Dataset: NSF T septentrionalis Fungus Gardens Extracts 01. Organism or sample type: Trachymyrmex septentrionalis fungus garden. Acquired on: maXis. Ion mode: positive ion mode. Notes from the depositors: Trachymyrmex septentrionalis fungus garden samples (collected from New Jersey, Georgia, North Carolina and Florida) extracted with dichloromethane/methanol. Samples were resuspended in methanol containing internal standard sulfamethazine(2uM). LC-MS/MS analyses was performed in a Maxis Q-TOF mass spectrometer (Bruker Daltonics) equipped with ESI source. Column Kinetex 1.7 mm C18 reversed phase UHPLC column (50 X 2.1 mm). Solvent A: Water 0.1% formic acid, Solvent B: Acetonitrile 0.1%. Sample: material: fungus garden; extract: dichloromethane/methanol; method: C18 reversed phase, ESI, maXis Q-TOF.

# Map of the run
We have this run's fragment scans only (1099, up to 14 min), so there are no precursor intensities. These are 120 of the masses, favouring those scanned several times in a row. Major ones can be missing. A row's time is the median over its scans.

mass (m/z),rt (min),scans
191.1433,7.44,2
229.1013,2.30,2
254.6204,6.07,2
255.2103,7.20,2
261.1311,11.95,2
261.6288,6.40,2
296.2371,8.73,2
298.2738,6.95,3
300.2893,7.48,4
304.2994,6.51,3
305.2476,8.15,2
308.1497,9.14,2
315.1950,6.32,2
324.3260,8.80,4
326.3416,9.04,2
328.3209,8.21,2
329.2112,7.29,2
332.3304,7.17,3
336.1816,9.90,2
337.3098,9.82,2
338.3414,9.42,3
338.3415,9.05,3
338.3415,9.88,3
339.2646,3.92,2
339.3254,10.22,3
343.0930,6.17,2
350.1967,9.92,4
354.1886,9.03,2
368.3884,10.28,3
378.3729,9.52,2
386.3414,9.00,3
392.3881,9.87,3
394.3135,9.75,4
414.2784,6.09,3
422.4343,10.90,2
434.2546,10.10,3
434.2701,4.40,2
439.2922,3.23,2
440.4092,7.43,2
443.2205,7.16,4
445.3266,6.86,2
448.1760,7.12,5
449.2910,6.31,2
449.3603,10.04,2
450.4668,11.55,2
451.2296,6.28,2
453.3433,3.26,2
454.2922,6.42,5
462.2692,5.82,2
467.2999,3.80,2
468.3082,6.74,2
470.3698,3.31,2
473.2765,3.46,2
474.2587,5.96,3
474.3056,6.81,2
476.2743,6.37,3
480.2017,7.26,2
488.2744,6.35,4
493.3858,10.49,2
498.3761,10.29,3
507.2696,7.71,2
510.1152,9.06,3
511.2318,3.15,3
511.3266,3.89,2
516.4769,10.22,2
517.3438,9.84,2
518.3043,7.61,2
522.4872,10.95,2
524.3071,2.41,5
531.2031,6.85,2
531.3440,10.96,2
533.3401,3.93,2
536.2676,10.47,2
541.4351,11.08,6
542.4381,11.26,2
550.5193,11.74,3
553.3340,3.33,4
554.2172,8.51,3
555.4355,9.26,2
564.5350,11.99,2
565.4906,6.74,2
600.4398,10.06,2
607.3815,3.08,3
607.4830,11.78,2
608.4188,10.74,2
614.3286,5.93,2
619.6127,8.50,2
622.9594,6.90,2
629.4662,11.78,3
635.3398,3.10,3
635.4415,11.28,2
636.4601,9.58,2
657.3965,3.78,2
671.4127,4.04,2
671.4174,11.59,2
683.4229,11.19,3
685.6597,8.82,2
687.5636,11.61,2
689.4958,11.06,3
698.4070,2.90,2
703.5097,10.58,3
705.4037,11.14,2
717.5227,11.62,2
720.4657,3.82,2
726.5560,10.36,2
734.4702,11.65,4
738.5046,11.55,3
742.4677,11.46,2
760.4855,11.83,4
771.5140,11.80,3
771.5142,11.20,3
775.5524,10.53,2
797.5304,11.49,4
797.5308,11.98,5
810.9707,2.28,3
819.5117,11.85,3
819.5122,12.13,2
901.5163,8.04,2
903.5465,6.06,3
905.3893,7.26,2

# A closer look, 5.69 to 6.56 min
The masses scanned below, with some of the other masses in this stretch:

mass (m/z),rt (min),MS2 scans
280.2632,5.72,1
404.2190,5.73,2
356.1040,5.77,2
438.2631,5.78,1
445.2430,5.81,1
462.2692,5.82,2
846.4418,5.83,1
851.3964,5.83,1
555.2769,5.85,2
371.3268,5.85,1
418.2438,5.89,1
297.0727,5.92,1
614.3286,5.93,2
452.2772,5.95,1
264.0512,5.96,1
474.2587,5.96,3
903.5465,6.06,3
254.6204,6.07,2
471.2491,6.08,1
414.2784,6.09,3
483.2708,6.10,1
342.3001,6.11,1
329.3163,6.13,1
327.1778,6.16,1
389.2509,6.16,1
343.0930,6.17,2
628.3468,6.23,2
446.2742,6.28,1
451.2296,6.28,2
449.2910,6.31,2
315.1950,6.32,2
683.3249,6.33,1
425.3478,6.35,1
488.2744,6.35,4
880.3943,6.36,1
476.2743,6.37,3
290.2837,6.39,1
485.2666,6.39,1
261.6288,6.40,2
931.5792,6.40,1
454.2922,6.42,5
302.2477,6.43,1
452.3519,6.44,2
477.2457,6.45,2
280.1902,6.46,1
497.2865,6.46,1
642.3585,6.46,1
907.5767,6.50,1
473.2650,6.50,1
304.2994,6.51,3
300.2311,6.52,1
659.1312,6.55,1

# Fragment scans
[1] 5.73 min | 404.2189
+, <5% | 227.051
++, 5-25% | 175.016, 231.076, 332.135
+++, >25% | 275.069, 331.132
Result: Reads as metal adduct ion. (p = 0.57)

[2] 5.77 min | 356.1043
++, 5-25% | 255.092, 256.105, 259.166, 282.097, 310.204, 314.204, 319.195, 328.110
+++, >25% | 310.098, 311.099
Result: [M+H]+ of C21H13N3O3; best candidate, uncertain: Pityriacitrin B, O=C(O)c1cc2c([nH]c3ccccc32)c(C(=O)c2c[nH]c3ccccc23)n1. This scan alone may not settle the call. (p = 0.53).
Ranked candidates for C21H13N3O3 [M+H]+:
Pityriacitrin B, O=C(O)c1cc2c([nH]c3ccccc32)c(C(=O)c2c[nH]c3ccccc23)n1, p=53%
none of these, p=47%
Peaks:
310.098 = C20H12N3O+ (CH2O2 lost)
255.092 = C18H11N2+

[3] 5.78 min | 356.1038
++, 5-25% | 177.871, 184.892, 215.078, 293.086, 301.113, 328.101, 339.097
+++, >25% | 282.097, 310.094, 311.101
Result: Best ion formula, uncertain: C21H14N3O3+. This scan alone may not settle the call. Some main peaks are unassigned, so the spectrum may be mixed.

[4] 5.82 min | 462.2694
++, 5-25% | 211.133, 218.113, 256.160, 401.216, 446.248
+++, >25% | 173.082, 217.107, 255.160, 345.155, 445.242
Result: Ion C22H40NO9+, likely [M+NH4]+ of C22H36O9; structure open. (p = 0.94). Class: Carboxylic acids and derivatives.
Peaks:
445.242 = C22H37O9+ (NH3 lost)
401.216 = C20H33O8+ (C2H7NO lost)
345.155 = C16H25O8+
255.160 = C14H23O4+
217.107 = C10H17O5+
211.133 = C12H19O3+

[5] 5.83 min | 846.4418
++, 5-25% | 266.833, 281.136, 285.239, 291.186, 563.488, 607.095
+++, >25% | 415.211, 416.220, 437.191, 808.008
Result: Best ion formula, uncertain: C48H64NO12+. Another ion of the same compound would help confirm this. (p = 0.77).
Peaks:
437.191 = C33H25O+
416.220 = C27H30NO3+
415.211 = C24H31O6+

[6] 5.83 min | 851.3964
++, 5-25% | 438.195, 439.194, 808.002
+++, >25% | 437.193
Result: Best ion formula, uncertain: C48H60NaO12+. (p = 0.79).
Peaks:
437.193 = C24H30NaO6+

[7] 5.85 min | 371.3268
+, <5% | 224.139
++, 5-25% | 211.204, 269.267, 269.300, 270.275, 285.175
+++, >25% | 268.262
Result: Best ion formula, uncertain: C21H43N2O3+. This scan alone may not settle the call. (p = 0.89).
Peaks:
268.262 = C17H34NO+

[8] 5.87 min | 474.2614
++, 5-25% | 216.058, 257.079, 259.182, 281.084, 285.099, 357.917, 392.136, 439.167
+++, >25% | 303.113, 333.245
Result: Lipid: LPE 18:4 (C23H40NO7P, [M+H]+).
Peaks:
257.079 = C8H18O7P+

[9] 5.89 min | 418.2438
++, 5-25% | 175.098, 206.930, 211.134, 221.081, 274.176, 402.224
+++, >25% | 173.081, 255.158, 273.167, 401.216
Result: Ion C20H36NO8+, likely [M+NH4]+ of C20H32O8; structure open. (p = 0.85).
Peaks:
402.224 = C20H34O8+•
401.216 = C20H33O8+ (NH3 lost)
255.158 = C14H23O4+
221.081 = C12H13O4+
173.081 = C8H13O4+

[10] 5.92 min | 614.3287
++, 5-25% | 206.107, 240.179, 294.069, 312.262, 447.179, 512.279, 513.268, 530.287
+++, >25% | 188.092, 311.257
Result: Best ion formula, uncertain: C27H53NO12P+. Another ion of the same compound would help confirm this. (p = 0.54).
Peaks:
530.287 = C26H45NO8P+
512.279 = C26H43NO7P+
311.257 = C19H35O3+
188.092 = C8H14NO4+

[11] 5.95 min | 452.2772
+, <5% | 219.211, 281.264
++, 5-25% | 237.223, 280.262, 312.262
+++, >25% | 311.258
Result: Fragments are those of a lysophosphatidylethanolamine. Mass fits LPE 16:1, C21H42NO7P, as [M+H]+.
Peaks:
311.258 = C19H35O3+
280.262 = C18H34NO+
219.211 = C16H27+

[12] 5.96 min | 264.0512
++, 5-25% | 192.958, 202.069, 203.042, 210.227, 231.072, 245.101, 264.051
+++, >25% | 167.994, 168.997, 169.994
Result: Best ion formula, uncertain: C13H14NOS2+. This scan alone may not settle the call.

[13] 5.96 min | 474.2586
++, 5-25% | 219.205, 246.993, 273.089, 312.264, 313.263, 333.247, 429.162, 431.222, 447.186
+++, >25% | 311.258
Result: Elutes with scan 11, and the two masses fit one molecule, C21H42NO7P, as [M+H]+ there and [M+Na]+ here. Tentatively the lipid LPE 16:1 (C21H42NO7P, [M+Na]+). (p = 0.70).
Peaks:
311.258 = C19H35O3+

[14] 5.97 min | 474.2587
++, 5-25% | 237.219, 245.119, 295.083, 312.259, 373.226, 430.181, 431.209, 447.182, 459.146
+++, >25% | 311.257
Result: Elutes with scan 11, and together they fit one molecule, C21H42NO7P, as [M+H]+ there and [M+Na]+ here. Probably LPE 16:1, C21H42NO7P, as [M+Na]+. (p = 0.75).
Peaks:
311.257 = C19H35O3+
237.219 = C14H30NaO+

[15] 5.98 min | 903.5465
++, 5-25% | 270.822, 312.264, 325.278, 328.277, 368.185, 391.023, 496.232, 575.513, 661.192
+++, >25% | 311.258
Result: Tentatively the lipid LPE 16:1 (C21H42NO7P, [2M+H]+). Another ion of the same compound would help confirm this. (p = 0.51).
Peaks:
368.185 = C22H26NO4+
311.258 = C19H35O3+

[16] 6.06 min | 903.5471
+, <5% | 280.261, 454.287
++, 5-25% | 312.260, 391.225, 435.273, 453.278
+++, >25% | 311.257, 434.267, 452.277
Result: Best ion formula, uncertain: C42H85N2O14P2+. (p = 0.82). Class: Glycerophospholipids.
Peaks:
311.257 = C19H35O3+

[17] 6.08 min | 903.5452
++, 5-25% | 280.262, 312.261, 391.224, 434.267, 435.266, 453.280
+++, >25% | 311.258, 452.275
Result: Best ion formula, uncertain: C42H85N2O14P2+. (p = 0.82). Class: Glycerophospholipids.
Peaks:
452.275 = C21H43NO7P+
311.258 = C19H35O3+
280.262 = C18H34NO+

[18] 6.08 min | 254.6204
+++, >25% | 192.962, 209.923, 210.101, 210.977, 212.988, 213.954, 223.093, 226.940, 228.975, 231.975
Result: Reads as inorganic or metal-containing ion. (p = 0.65)

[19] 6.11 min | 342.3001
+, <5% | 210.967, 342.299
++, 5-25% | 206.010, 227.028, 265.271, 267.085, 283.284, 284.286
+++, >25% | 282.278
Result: Best ion formula, uncertain: C20H40NO3+. This scan alone may not settle the call. (p = 0.79).
Peaks:
342.299 = C20H40NO3+ precursor
282.278 = C18H36NO+ (C2H4O2 lost)

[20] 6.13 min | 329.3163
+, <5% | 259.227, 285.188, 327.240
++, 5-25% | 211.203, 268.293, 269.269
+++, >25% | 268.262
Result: The ion is C19H41N2O2+. This scan alone may not settle the call. (p = 0.96).
Ranked candidates for C19H40N2O2 [M+H]+:
N,N-dimethyl-3-(tetradecanoylamino)propan-1-amine oxide, CCCCCCCCCCCCCC(=O)NCCC[N+](C)(C)[O-], p=28%
none of these, p=72%
Peaks:
268.262 = C17H34NO+ (C2H7NO lost)

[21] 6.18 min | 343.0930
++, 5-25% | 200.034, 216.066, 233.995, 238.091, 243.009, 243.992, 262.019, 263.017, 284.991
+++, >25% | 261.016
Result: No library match. Tentative formulas, best first: C12H20N2NaO6S+, score 0.11.

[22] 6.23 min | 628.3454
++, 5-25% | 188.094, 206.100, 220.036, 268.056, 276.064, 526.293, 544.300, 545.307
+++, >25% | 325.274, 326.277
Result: Best ion formula, uncertain: C28H55NO12P+. (p = 0.60). Class: Glycerophospholipids.
Peaks:
545.307 = C24H50O11P+ (C4H5NO lost)
526.293 = C27H45NO7P+
325.274 = C20H37O3+
220.036 = C7H11NO5P+

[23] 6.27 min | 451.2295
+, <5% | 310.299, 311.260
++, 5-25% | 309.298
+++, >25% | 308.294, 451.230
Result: Best ion formula, uncertain: C22H36NaO8+. Another ion of the same compound would help confirm this.

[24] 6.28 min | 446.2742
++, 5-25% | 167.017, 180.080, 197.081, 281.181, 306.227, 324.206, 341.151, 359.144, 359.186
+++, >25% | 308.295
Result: Best ion formula, uncertain: C22H40NO8+. This scan alone may not settle the call. (p = 0.90).
Peaks:
306.227 = C15H32NO5+
197.081 = C10H13O4+

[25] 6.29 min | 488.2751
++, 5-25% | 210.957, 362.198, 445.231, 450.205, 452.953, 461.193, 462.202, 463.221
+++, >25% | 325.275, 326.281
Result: Ion C22H44NNaO7P+, likely [M+Na]+ of C22H44NO7P; structure open. (p = 0.91). Class: Glycerophospholipids. This scan alone may not settle the call.
Peaks:
445.231 = C20H39NaO7P+ (C2H5N lost)

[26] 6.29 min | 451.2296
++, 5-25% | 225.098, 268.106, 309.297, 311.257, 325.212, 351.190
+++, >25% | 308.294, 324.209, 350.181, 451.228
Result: Best ion formula, uncertain: C22H36NaO8+. Another ion of the same compound would help confirm this.

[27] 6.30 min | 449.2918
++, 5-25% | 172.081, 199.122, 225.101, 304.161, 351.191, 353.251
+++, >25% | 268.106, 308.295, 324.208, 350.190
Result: Best ion formula, uncertain: C27H37N4O2+. This scan alone may not settle the call. Some main peaks are unassigned, so the spectrum may be mixed.

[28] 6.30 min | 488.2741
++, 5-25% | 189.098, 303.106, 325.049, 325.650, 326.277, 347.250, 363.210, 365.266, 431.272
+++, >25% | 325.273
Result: Best ion formula, uncertain: C22H44NNaO7P+. (p = 0.60). Class: Glycerophospholipids.
Peaks:
365.266 = C20H38NaO4+
325.273 = C20H37O3+

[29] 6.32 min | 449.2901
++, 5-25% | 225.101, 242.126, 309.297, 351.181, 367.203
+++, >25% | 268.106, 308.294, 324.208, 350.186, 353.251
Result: The ion is C27H37N4O2+. This scan alone may not settle the call.

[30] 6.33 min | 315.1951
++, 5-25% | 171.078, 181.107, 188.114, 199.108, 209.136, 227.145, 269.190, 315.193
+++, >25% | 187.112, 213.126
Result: Ion C20H27O3+, likely [M+H]+ of C20H26O3; structure open. This scan alone may not settle the call. (p = 0.81).
Ranked candidates for C20H26O3 [M+H]+:
CC(C)c1ccc2c(c1)C(=O)CC1C(C)(C(=O)O)CCCC21C, p=36%
12-Oxograndiflorenic acid, C=C1CC23CCC4C(C)(C(=O)O)CCCC4(C)C2=CC(=O)C1C3, p=3%
none of these, p=61%
Peaks:
315.193 = C20H27O3+ precursor
269.190 = C19H25O+ (CH2O2 lost)
187.112 = C13H15O+

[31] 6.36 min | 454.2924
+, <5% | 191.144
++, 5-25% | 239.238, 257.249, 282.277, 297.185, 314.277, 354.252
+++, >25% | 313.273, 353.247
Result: Fragments are those of a lysophosphatidylethanolamine. Mass fits LPE 16:0, C21H44NO7P, as [M+H]+.
Peaks:
313.273 = C19H37O3+

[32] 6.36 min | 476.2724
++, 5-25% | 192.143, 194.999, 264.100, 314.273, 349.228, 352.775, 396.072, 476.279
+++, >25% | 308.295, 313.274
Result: Elutes with scan 31, and the two masses fit one molecule, C21H44NO7P, as [M+H]+ there and [M+Na]+ here. Tentatively the lipid LPE 16:0 (C21H44NO7P, [M+Na]+). This scan alone may not settle the call. (p = 0.58).
Peaks:
476.279 = C21H44NNaO7P+ precursor
313.274 = C19H37O3+
308.295 = C20H38NO+
264.100 = C10H19NO5P+

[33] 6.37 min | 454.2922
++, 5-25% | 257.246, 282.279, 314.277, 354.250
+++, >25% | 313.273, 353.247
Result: lysophosphatidylethanolamine; LPE 16:0; C21H44NO7P; [M+H]+.
Peaks:
313.273 = C19H37O3+
282.279 = C18H36NO+
257.246 = C16H33O2+

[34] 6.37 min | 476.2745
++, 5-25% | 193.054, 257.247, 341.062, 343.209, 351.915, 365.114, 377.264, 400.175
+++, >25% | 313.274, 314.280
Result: Elutes with scan 31, and the two masses fit one molecule, C21H44NO7P, as [M+H]+ there and [M+Na]+ here. Tentatively the lipid LPE 16:0 (C21H44NO7P, [M+Na]+).

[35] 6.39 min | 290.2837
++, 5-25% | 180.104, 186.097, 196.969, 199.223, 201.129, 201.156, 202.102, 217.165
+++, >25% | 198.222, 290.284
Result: The ion is C20H36N+. (p = 0.90). Class: Benzene and substituted derivatives.
Peaks:
290.284 = C20H36N+ precursor
198.222 = C13H28N+ (C7H8 lost)

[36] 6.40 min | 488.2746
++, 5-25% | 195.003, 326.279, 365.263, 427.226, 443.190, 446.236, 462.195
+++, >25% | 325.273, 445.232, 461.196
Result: Probably LPE 17:1, C22H44NO7P, as [M+Na]+. This scan alone may not settle the call. (p = 0.75).
Peaks:
445.232 = C20H39NaO7P+ (C2H5N lost)
325.273 = C20H37O3+
195.003 = C3H9NaO6P+

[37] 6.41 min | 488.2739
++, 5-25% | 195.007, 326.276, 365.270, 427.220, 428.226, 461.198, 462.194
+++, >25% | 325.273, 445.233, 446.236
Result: Ion C22H44NNaO7P+, likely [M+Na]+ of C22H44NO7P; structure open. (p = 0.97). Class: Glycerophospholipids.
Peaks:
445.233 = C20H39NaO7P+ (C2H5N lost)
427.220 = C20H37NaO6P+ (C2H7NO lost)
325.273 = C20H37O3+

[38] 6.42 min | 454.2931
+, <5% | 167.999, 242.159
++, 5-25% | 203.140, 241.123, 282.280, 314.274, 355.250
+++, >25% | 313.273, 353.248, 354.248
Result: Lipid: LPE 16:0 (C21H44NO7P, [M+H]+).
Peaks:
313.273 = C19H37O3+
282.280 = C18H36NO+
241.123 = C16H17O2+

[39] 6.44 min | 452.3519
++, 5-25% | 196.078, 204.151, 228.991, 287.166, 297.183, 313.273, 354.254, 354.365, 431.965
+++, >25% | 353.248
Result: Best ion formula, uncertain: C30H46NO2+. (p = 0.60).
Peaks:
353.248 = C24H33O2+ (C6H13N lost)
297.183 = C20H25O2+

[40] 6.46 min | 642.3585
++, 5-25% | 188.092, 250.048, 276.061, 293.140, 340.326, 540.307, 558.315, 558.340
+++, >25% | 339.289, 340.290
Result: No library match. Tentative formulas, best first: C27H58NNaO12P+, score 0.09.

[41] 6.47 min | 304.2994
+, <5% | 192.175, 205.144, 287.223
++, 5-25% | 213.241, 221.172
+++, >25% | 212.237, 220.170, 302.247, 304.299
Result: [M]+ of C21H38N; probably Benzododecinium, CCCCCCCCCCCC[N+](C)(C)Cc1ccccc1 or a near isomer.

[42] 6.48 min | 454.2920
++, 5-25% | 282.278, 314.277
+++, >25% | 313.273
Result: Lipid: LPE 16:0 (C21H44NO7P, [M+H]+).
Peaks:
313.273 = C19H37O3+
282.278 = C18H36NO+

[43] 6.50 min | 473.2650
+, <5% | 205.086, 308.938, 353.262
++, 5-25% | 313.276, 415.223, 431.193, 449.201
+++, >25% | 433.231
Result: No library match. Tentative formulas, best first: C26H37N2O6+, score 0.10.

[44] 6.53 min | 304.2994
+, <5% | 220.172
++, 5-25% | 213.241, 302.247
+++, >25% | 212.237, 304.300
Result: The ion is C21H38N+. (p = 1.00). Class: Benzene and substituted derivatives.
Peaks:
304.300 = C21H38N+ precursor
212.237 = C14H30N+ (C7H8 lost)

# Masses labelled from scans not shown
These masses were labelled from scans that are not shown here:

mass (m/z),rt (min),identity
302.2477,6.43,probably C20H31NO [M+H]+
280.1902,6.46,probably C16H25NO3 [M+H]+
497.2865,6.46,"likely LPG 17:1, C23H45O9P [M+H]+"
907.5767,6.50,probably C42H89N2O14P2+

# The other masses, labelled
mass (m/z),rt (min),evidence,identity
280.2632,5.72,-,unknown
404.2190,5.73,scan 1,probably a metal adduct ion
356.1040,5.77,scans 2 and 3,"tentatively Pityriacitrin B, C21H13N3O3 [M+H]+"
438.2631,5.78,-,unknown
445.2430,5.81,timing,probably [M+H]+ of the molecule that gives 462.2692 (C22H36O9)
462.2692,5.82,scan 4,probably C22H36O9 [M+NH4]+
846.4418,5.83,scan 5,tentatively C48H64NO12+
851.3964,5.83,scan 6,tentatively C48H60NaO12+
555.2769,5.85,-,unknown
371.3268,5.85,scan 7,tentatively C21H43N2O3+
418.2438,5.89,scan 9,probably C20H32O8 [M+NH4]+
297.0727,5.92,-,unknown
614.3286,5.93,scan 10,tentatively C27H53NO12P+
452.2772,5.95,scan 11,"LPE 16:1, C21H42NO7P [M+H]+"
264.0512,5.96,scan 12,tentatively C13H14NOS2+
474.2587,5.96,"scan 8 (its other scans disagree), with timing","LPE 18:4, C23H40NO7P [M+H]+, though it may just be [M+Na]+ of the molecule that gives 452.2772 (LPE 16:1)"
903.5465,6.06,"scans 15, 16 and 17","tentatively LPE 16:1, C21H42NO7P [2M+H]+"
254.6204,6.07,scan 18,probably an inorganic or metal-containing ion
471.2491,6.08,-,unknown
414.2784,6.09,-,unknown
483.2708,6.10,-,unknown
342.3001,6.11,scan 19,tentatively C20H40NO3+
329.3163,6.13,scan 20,probably C19H41N2O2+
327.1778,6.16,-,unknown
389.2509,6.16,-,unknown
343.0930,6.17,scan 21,unknown
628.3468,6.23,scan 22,tentatively C28H55NO12P+
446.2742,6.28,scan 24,tentatively C22H40NO8+
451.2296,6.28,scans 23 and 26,tentatively C22H36NaO8+
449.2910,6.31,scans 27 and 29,tentatively C27H37N4O2+ (the spectrum may be mixed)
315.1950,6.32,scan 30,probably C20H26O3 [M+H]+
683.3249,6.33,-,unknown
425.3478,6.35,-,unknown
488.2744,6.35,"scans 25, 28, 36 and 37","likely LPE 17:1, C22H44NO7P [M+Na]+"
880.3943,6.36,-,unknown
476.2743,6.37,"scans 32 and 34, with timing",probably [M+Na]+ of the molecule that gives 454.2922 (LPE 16:0)
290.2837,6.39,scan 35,C20H36N+
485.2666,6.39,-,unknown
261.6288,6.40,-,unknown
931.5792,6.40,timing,probably [2M+H]+ of the molecule that gives 488.2744 (likely LPE 17:1)
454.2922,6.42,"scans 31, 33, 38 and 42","LPE 16:0, C21H44NO7P [M+H]+"
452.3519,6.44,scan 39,tentatively C30H46NO2+
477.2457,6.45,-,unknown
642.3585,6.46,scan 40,unknown
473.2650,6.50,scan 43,unknown
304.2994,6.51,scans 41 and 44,"likely Benzododecinium or an isomer, C21H38N [M]+, usually a lab contaminant"
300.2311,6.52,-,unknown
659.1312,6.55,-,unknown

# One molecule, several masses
- At 5.82 min, 2 masses probably come from one molecule, C22H36O9: 462.2692 [M+NH4]+ and 445.2430 [M+H]+.
- At 6.35 min, 2 masses probably come from one molecule, likely LPE 17:1 (C22H44NO7P): 488.2744 [M+Na]+ and 931.5792 [2M+H]+.
- At 6.42 min, 2 masses probably come from one molecule, LPE 16:0 (C21H44NO7P): 454.2922 [M+H]+ and 476.2743 [M+Na]+.